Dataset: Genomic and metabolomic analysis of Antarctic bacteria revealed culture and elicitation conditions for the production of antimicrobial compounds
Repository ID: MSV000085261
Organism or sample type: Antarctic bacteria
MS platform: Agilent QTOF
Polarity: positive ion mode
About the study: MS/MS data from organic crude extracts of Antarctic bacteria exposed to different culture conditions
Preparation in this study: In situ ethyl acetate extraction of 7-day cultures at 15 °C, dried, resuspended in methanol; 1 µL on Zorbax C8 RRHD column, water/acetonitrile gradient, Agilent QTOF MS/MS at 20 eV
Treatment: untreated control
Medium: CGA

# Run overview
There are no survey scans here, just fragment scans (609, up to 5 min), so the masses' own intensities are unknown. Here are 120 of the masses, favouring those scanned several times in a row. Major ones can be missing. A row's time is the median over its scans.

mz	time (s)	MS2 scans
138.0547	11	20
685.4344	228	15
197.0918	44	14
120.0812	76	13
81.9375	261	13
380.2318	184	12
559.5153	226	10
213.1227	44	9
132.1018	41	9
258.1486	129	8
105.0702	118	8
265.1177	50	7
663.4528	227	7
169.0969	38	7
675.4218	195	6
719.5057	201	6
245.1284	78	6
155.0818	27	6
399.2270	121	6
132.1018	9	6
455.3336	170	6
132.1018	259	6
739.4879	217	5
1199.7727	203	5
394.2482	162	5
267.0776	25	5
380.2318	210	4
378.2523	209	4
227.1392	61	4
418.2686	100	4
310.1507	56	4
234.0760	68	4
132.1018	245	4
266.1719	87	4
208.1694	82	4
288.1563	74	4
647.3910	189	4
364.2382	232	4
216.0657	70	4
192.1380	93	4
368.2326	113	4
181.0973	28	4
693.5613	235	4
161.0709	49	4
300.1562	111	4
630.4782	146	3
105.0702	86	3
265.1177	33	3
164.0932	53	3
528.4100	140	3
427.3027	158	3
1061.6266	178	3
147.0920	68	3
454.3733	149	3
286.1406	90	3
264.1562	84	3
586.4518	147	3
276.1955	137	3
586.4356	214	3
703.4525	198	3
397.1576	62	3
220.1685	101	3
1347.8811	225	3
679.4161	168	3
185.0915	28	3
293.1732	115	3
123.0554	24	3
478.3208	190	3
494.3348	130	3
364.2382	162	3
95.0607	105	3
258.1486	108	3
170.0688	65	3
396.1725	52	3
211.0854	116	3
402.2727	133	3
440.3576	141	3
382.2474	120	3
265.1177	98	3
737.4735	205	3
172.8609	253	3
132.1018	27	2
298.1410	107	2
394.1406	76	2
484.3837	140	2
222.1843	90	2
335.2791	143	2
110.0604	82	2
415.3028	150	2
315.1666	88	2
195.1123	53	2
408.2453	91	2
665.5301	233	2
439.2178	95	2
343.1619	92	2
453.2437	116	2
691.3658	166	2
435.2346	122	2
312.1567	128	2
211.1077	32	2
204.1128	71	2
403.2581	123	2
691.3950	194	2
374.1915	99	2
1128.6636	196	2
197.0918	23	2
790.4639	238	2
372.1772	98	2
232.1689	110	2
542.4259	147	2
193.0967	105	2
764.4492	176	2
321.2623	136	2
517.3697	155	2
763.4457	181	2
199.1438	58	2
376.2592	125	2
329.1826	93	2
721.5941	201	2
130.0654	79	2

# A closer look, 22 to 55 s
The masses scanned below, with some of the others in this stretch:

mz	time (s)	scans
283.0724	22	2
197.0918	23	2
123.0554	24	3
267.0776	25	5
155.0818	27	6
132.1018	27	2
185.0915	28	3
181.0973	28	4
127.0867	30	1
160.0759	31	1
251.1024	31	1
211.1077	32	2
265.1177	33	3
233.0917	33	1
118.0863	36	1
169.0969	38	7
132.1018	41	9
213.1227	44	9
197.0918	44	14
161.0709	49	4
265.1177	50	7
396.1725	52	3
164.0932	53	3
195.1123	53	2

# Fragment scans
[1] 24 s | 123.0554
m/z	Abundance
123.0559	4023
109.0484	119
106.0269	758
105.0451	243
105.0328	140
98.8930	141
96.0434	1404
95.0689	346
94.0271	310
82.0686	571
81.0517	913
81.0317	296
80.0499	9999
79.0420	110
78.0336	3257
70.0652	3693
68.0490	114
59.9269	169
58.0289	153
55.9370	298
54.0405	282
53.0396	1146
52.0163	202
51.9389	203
Ion formula C6H7N2O+; adduct and structure open. Estimated probability 1.00.
Fragment ions: 53.0396 C4H5+; 78.0336 C5H4N+; 80.0499 C5H6N+; 96.0434 C5H6NO+; 106.0269 C6H4NO+; 123.0559 precursor

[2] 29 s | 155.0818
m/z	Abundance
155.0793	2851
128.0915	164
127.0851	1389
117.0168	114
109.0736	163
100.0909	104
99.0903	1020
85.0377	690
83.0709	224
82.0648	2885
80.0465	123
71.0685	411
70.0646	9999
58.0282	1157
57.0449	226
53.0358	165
Cyclo-prolylglycine, O=C1NCC(=O)N2CCCC12 or a close isomer (C7H10N2O2, [M+H]+). Estimated probability 0.91. Class: Carboxylic acids and derivatives.
Fragment ions: 58.0282 C2H4NO+; 70.0646 C4H8N+; 82.0648 C5H8N+; 85.0377 C3H5N2O+; 99.0903 C5H11N2+; 127.0851 C6H11N2O+; 155.0793 precursor

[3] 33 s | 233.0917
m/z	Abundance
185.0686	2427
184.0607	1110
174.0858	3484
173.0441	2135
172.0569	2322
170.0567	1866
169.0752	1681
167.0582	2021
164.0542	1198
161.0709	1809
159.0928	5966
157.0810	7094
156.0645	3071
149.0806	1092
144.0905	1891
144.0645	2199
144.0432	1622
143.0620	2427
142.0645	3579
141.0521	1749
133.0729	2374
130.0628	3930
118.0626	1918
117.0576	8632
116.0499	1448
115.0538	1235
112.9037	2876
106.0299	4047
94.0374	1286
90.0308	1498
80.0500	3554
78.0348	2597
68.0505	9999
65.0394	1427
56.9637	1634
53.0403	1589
Ion formula probably C12H13N2O3+. Estimated probability 0.57.
Fragment ions: 65.0394 C5H5+; 68.0505 C4H6N+; 78.0348 C5H4N+; 80.0500 C5H6N+; 106.0299 C6H4NO+; 115.0538 C9H7+; 116.0499 C8H6N+; 142.0645 C10H8N+; 144.0432 C9H6NO+; 144.0645 C6H10NO3+; 156.0645 C7H10NO3+; 161.0709 C9H9N2O+; 167.0582 C11H7N2+; 169.0752 C11H9N2+; 185.0686 C11H9N2O+

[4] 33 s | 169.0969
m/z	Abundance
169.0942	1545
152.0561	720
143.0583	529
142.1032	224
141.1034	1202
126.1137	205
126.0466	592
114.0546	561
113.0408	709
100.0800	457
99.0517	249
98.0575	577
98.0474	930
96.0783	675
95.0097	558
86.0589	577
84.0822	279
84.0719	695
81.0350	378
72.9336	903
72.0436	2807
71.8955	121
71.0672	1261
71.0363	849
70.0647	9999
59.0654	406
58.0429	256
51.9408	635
Ion C8H13N2O2+, likely [M+H]+ of C8H12N2O2; structure open. Estimated probability 0.91.
Fragment ions: 70.0647 C4H8N+; 72.0436 C3H6NO+; 86.0589 C4H8NO+; 114.0546 C5H8NO2+; 141.1034 C7H13N2O+
Chance of each structure for C8H12N2O2 [M+H]+: Cyclo(-Ala-Pro), CC1N=C(O)C2CCCN2C1=O 0.35; CC1C(=O)NC(=O)C2CCCN12 0.04; something else 0.61

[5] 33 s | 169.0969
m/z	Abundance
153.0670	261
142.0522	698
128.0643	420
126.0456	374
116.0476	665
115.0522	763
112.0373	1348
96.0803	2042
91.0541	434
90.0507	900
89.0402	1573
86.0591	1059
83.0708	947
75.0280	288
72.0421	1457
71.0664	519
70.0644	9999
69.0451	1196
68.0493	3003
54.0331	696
Ion C8H13N2O2+, likely [M+H]+ of C8H12N2O2; structure open. Estimated probability 0.97.
Fragment ions: 54.0331 C3H4N+; 68.0493 C4H6N+; 69.0451 C3H5N2+; 70.0644 C4H8N+; 86.0591 C4H8NO+; 96.0803 C6H10N+; 116.0476 C8H6N+
Chance of each structure for C8H12N2O2 [M+H]+: Cyclo(-Ala-Pro), CC1N=C(O)C2CCCN2C1=O 0.34; CC1C(=O)NC(=O)C2CCCN12 0.03; something else 0.63

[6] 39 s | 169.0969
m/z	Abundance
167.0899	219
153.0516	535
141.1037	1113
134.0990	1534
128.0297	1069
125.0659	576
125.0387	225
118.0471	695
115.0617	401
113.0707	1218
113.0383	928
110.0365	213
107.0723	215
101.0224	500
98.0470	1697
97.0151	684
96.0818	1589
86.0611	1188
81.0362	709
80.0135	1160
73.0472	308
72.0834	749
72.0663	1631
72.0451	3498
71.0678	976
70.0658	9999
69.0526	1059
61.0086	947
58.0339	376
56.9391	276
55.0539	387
Ion C8H13N2O2+, likely [M+H]+ of C8H12N2O2; structure open. Estimated probability 0.93.
Fragment ions: 70.0658 C4H8N+; 72.0451 C3H6NO+; 80.0135 C4H2NO+; 86.0611 C4H8NO+; 96.0818 C6H10N+; 113.0707 C5H9N2O+
Chance of each structure for C8H12N2O2 [M+H]+: Cyclo(-Ala-Pro), CC1N=C(O)C2CCCN2C1=O 0.21; CC1C(=O)NC(=O)C2CCCN12 0.03; something else 0.76

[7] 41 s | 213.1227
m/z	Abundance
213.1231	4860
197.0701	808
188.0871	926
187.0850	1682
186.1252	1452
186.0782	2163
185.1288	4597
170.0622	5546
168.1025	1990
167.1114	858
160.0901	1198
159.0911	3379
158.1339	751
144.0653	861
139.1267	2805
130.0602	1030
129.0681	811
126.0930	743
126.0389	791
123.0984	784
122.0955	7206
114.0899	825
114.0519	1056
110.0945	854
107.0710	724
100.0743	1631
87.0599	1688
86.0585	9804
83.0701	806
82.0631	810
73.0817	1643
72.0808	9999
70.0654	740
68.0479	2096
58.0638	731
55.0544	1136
Ion C10H17N2O3+, likely [M+H]+ of C10H16N2O3; structure open. Estimated probability 0.92. Class: Carboxylic acids and derivatives.
Fragment ions: 55.0544 C4H7+; 58.0638 C3H8N+; 68.0479 C4H6N+; 70.0654 C4H8N+; 72.0808 C4H10N+; 86.0585 C4H8NO+; 100.0743 C5H10NO+; 107.0710 C4H11O3+; 110.0945 C7H12N+; 114.0899 C6H12NO+; 122.0955 C8H12N+; 144.0653 C6H10NO3+; 159.0911 C10H11N2+; 168.1025 C9H14NO2+; 185.1288 C9H17N2O2+; 213.1231 precursor
Chance of each structure for C10H16N2O3 [M+H]+: CC(C)C1NC(=O)C2CC(O)CN2C1=O 0.48; CC(C)C1NC(=O)C2C(O)CCN2C1=O 0.06; something else 0.46

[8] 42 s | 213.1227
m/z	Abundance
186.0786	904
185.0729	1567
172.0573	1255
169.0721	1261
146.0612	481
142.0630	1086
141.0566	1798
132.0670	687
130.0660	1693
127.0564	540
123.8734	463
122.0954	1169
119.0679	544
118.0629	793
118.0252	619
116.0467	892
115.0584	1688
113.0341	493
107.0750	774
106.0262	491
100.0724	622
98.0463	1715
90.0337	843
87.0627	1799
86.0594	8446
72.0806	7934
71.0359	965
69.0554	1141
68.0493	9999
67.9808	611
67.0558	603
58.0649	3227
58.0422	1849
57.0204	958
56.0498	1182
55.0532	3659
Ion C10H17N2O3+, likely [M+H]+ of C10H16N2O3; structure open. Estimated probability 0.92. Class: Carboxylic acids and derivatives.
Fragment ions: 55.0532 C4H7+; 56.0498 C3H6N+; 58.0649 C3H8N+; 68.0493 C4H6N+; 72.0806 C4H10N+; 86.0594 C4H8NO+; 90.0337 C6H4N+; 113.0341 C4H5N2O2+; 122.0954 C8H12N+; 130.0660 C9H8N+; 142.0630 C10H8N+
Chance of each structure for C10H16N2O3 [M+H]+: CC(C)C1NC(=O)C2CC(O)CN2C1=O 0.49; CC(C)C1NC(=O)C2C(O)CCN2C1=O 0.10; something else 0.41

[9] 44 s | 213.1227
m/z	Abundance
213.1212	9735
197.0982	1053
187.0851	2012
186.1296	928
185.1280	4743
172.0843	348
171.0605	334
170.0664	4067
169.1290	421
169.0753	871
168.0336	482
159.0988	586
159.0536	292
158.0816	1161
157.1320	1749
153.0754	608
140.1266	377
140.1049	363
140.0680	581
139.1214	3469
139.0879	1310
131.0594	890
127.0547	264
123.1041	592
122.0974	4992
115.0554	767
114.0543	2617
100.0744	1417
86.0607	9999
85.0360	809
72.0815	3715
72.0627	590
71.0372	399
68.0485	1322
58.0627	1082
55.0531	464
Ion C10H17N2O3+, likely [M+H]+ of C10H16N2O3; structure open. Estimated probability 0.96.
Fragment ions: 55.0531 C4H7+; 68.0485 C4H6N+; 72.0815 C4H10N+; 86.0607 C4H8NO+; 100.0744 C5H10NO+; 114.0543 C5H8NO2+; 122.0974 C8H12N+; 131.0594 C8H7N2+; 139.1214 C8H15N2+; 157.1320 C8H17N2O+; 158.0816 C7H12NO3+; 185.1280 C9H17N2O2+; 213.1212 precursor
Chance of each structure for C10H16N2O3 [M+H]+: CC(C)C1NC(=O)C2CC(O)CN2C1=O 0.48; CC(C)C1NC(=O)C2C(O)CCN2C1=O 0.06; something else 0.46

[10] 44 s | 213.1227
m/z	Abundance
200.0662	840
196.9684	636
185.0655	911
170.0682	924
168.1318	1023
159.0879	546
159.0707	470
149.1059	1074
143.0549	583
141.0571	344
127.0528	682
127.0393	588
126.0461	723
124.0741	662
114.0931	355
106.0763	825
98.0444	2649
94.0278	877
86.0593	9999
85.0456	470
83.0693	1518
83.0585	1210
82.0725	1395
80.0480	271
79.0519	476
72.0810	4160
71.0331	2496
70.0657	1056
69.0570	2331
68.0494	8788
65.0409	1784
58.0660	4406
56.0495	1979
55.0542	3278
Ion C10H17N2O3+, likely [M+H]+ of C10H16N2O3; structure open. Estimated probability 0.93. Class: Carboxylic acids and derivatives.
Fragment ions: 55.0542 C4H7+; 56.0495 C3H6N+; 58.0660 C3H8N+; 68.0494 C4H6N+; 70.0657 C4H8N+; 72.0810 C4H10N+; 83.0585 C4H7N2+; 86.0593 C4H8NO+; 94.0278 C5H4NO+; 124.0741 C7H10NO+; 127.0393 C6H7O3+; 149.1059 C9H13N2+
Chance of each structure for C10H16N2O3 [M+H]+: CC(C)C1NC(=O)C2CC(O)CN2C1=O 0.49; CC(C)C1NC(=O)C2C(O)CCN2C1=O 0.10; something else 0.41

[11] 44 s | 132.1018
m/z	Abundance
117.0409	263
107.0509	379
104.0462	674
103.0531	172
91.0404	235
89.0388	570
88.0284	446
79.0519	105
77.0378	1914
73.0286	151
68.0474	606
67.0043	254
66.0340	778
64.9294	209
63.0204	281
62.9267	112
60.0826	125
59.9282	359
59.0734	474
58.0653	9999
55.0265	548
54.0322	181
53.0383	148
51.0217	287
Ion formula C6H14NO2+; adduct and structure open. Estimated probability 1.00.
Fragment ions: 58.0653 C3H8N+; 66.0340 C4H4N+

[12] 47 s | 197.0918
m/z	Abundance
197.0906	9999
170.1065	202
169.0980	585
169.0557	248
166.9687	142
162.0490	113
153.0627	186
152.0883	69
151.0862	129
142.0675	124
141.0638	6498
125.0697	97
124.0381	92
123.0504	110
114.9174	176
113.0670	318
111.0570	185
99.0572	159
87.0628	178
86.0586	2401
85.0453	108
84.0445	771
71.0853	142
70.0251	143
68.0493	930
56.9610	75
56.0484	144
Ion formula C9H13N2O3+; adduct and structure open. Estimated probability 0.99.
Fragment ions: 68.0493 C4H6N+; 84.0445 C4H6NO+; 86.0586 C4H8NO+; 141.0638 C6H9N2O2+; 169.0980 C8H13N2O2+; 197.0906 precursor
Chance of each structure: CC=C1NC(=O)C2CC(O)CN2C1=O as [M+H]+ (in silico) 0.11; O=C1NC(CCO)C(=O)N2CC(O)CC12 as [M+H-H2O]+ 0.05; something else 0.84

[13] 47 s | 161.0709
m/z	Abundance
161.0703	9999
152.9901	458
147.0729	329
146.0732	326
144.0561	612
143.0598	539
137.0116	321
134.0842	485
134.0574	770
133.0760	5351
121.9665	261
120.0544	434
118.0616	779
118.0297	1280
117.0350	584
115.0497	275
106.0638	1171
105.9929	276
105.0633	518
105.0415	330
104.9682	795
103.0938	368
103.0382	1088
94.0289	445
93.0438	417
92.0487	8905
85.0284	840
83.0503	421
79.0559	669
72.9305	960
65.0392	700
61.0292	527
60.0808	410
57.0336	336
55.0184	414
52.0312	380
Ion C9H9N2O+, likely [M+H]+ of C9H8N2O; structure open. Estimated probability 0.93.
Fragment ions: 55.0184 C3H3O+; 65.0392 C5H5+; 83.0503 C5H7O+; 92.0487 C6H6N+; 93.0438 C5H5N2+; 94.0289 C5H4NO+; 106.0638 C7H8N+; 118.0297 C7H4NO+; 133.0760 C8H9N2+; 143.0598 C9H7N2+; 161.0703 precursor
Chance of each structure for C9H8N2O [M+H]+: 5-methyl-1H-1,6-naphthyridin-2-one, Cc1nccc2[nH]c(=O)ccc12 0.25; 3-methyl-1H-quinoxalin-2-one, Cc1nc2ccccc2[nH]c1=O 0.07; something else 0.68

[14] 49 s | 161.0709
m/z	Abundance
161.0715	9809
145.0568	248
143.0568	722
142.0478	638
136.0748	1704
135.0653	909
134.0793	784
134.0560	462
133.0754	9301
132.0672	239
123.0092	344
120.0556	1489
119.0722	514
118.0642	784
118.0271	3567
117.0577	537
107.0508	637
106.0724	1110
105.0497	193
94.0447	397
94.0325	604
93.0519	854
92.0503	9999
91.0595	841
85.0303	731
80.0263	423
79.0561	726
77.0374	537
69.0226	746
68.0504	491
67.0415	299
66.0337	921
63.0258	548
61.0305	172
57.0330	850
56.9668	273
Ion C9H9N2O+, likely [M+H]+ of C9H8N2O; structure open. Estimated probability 0.94.
Fragment ions: 57.0330 C3H5O+; 66.0337 C4H4N+; 68.0504 C4H6N+; 77.0374 C6H5+; 92.0503 C6H6N+; 118.0271 C7H4NO+; 118.0642 C8H8N+; 133.0754 C8H9N2+; 161.0715 precursor
Chance of each structure for C9H8N2O [M+H]+: 5-methyl-1H-1,6-naphthyridin-2-one, Cc1nccc2[nH]c(=O)ccc12 0.25; 3-methyl-1H-quinoxalin-2-one, Cc1nc2ccccc2[nH]c1=O 0.10; something else 0.65

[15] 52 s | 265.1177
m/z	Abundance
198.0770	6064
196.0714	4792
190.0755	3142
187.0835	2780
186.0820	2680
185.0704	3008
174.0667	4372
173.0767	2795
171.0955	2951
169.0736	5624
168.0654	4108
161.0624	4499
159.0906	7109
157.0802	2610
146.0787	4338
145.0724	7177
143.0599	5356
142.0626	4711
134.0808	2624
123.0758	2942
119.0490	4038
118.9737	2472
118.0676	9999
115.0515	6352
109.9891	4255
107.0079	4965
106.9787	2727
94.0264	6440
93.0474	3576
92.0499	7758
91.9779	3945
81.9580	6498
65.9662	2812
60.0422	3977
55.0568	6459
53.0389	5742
Ion C13H17N2O4+, likely [M+H]+ of C13H16N2O4; structure open. A better scan would help confirm this. Estimated probability 0.74.
Fragment ions: 53.0389 C4H5+; 92.0499 C6H6N+; 115.0515 C4H7N2O2+; 119.0490 C8H7O+; 123.0758 C3H11N2O3+; 134.0808 C5H12NO3+; 143.0599 C9H7N2+; 159.0906 C10H11N2+; 168.0654 C8H10NO3+; 185.0704 C11H9N2O+; 198.0770 C9H12NO4+

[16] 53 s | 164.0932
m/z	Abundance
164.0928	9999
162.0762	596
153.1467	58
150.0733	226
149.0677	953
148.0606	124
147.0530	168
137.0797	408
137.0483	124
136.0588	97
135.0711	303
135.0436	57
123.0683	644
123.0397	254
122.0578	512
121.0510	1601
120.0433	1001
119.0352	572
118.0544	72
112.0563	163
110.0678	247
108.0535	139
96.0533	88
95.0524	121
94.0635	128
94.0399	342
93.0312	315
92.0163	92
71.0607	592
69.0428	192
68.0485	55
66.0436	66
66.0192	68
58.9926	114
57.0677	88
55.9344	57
C7H9N5, [M+H]+: 6-dimethylaminopurine or an isomer (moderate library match). CN(C)c1ncnc2[nH]cnc12. Compound class: Organoheterocyclic compounds > Imidazopyrimidines.
Fragment ions: 71.0607 C3H7N2+; 94.0399 C4H4N3+; 119.0352 C5H3N4+; 121.0510 C5H5N4+; 148.0606 C6H6N5+; 164.0928 precursor

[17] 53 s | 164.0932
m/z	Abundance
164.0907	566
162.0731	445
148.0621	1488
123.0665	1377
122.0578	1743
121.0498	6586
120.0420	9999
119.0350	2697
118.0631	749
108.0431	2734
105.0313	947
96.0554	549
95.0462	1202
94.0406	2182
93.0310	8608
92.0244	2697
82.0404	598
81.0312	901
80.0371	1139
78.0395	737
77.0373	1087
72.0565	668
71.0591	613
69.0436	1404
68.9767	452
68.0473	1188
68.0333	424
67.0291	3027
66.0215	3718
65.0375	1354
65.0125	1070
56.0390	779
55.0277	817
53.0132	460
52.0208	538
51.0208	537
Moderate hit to 6-dimethylaminopurine, c12nc[nH]c1ncnc2N(C)C; C7H9N5 as [M+H]+. The formula is firmer than the structure.
Fragment ions: 55.0277 C2H3N2+; 65.0125 C3HN2+; 67.0291 C3H3N2+; 69.0436 C3H5N2+; 71.0591 C3H7N2+; 82.0404 C3H4N3+; 92.0244 C4H2N3+; 94.0406 C4H4N3+; 96.0554 C4H6N3+; 119.0350 C5H3N4+; 121.0498 C5H5N4+; 123.0665 C5H7N4+; 148.0621 C6H6N5+; 164.0907 precursor

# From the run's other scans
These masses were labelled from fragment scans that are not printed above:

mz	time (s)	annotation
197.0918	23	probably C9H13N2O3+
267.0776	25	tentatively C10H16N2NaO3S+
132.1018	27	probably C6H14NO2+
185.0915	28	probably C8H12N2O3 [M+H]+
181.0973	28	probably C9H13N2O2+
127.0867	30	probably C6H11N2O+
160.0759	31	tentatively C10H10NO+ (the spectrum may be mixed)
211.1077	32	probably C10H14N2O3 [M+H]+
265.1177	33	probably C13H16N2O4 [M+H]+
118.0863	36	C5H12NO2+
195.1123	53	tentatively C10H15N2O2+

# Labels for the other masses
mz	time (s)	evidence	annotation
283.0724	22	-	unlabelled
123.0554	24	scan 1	C6H7N2O+
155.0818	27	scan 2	Cyclo-prolylglycine or an isomer, C7H10N2O2 [M+H]+
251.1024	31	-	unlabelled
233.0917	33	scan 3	tentatively C12H13N2O3+
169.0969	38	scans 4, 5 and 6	probably C8H12N2O2 [M+H]+
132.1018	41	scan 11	C6H14NO2+
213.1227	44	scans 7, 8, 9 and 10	probably C10H16N2O3 [M+H]+
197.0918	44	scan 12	C9H13N2O3+
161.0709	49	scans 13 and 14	probably C9H8N2O [M+H]+
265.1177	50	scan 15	probably C13H16N2O4 [M+H]+
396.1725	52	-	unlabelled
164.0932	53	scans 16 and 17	tentatively 6-dimethylaminopurine or an isomer, C7H9N5 [M+H]+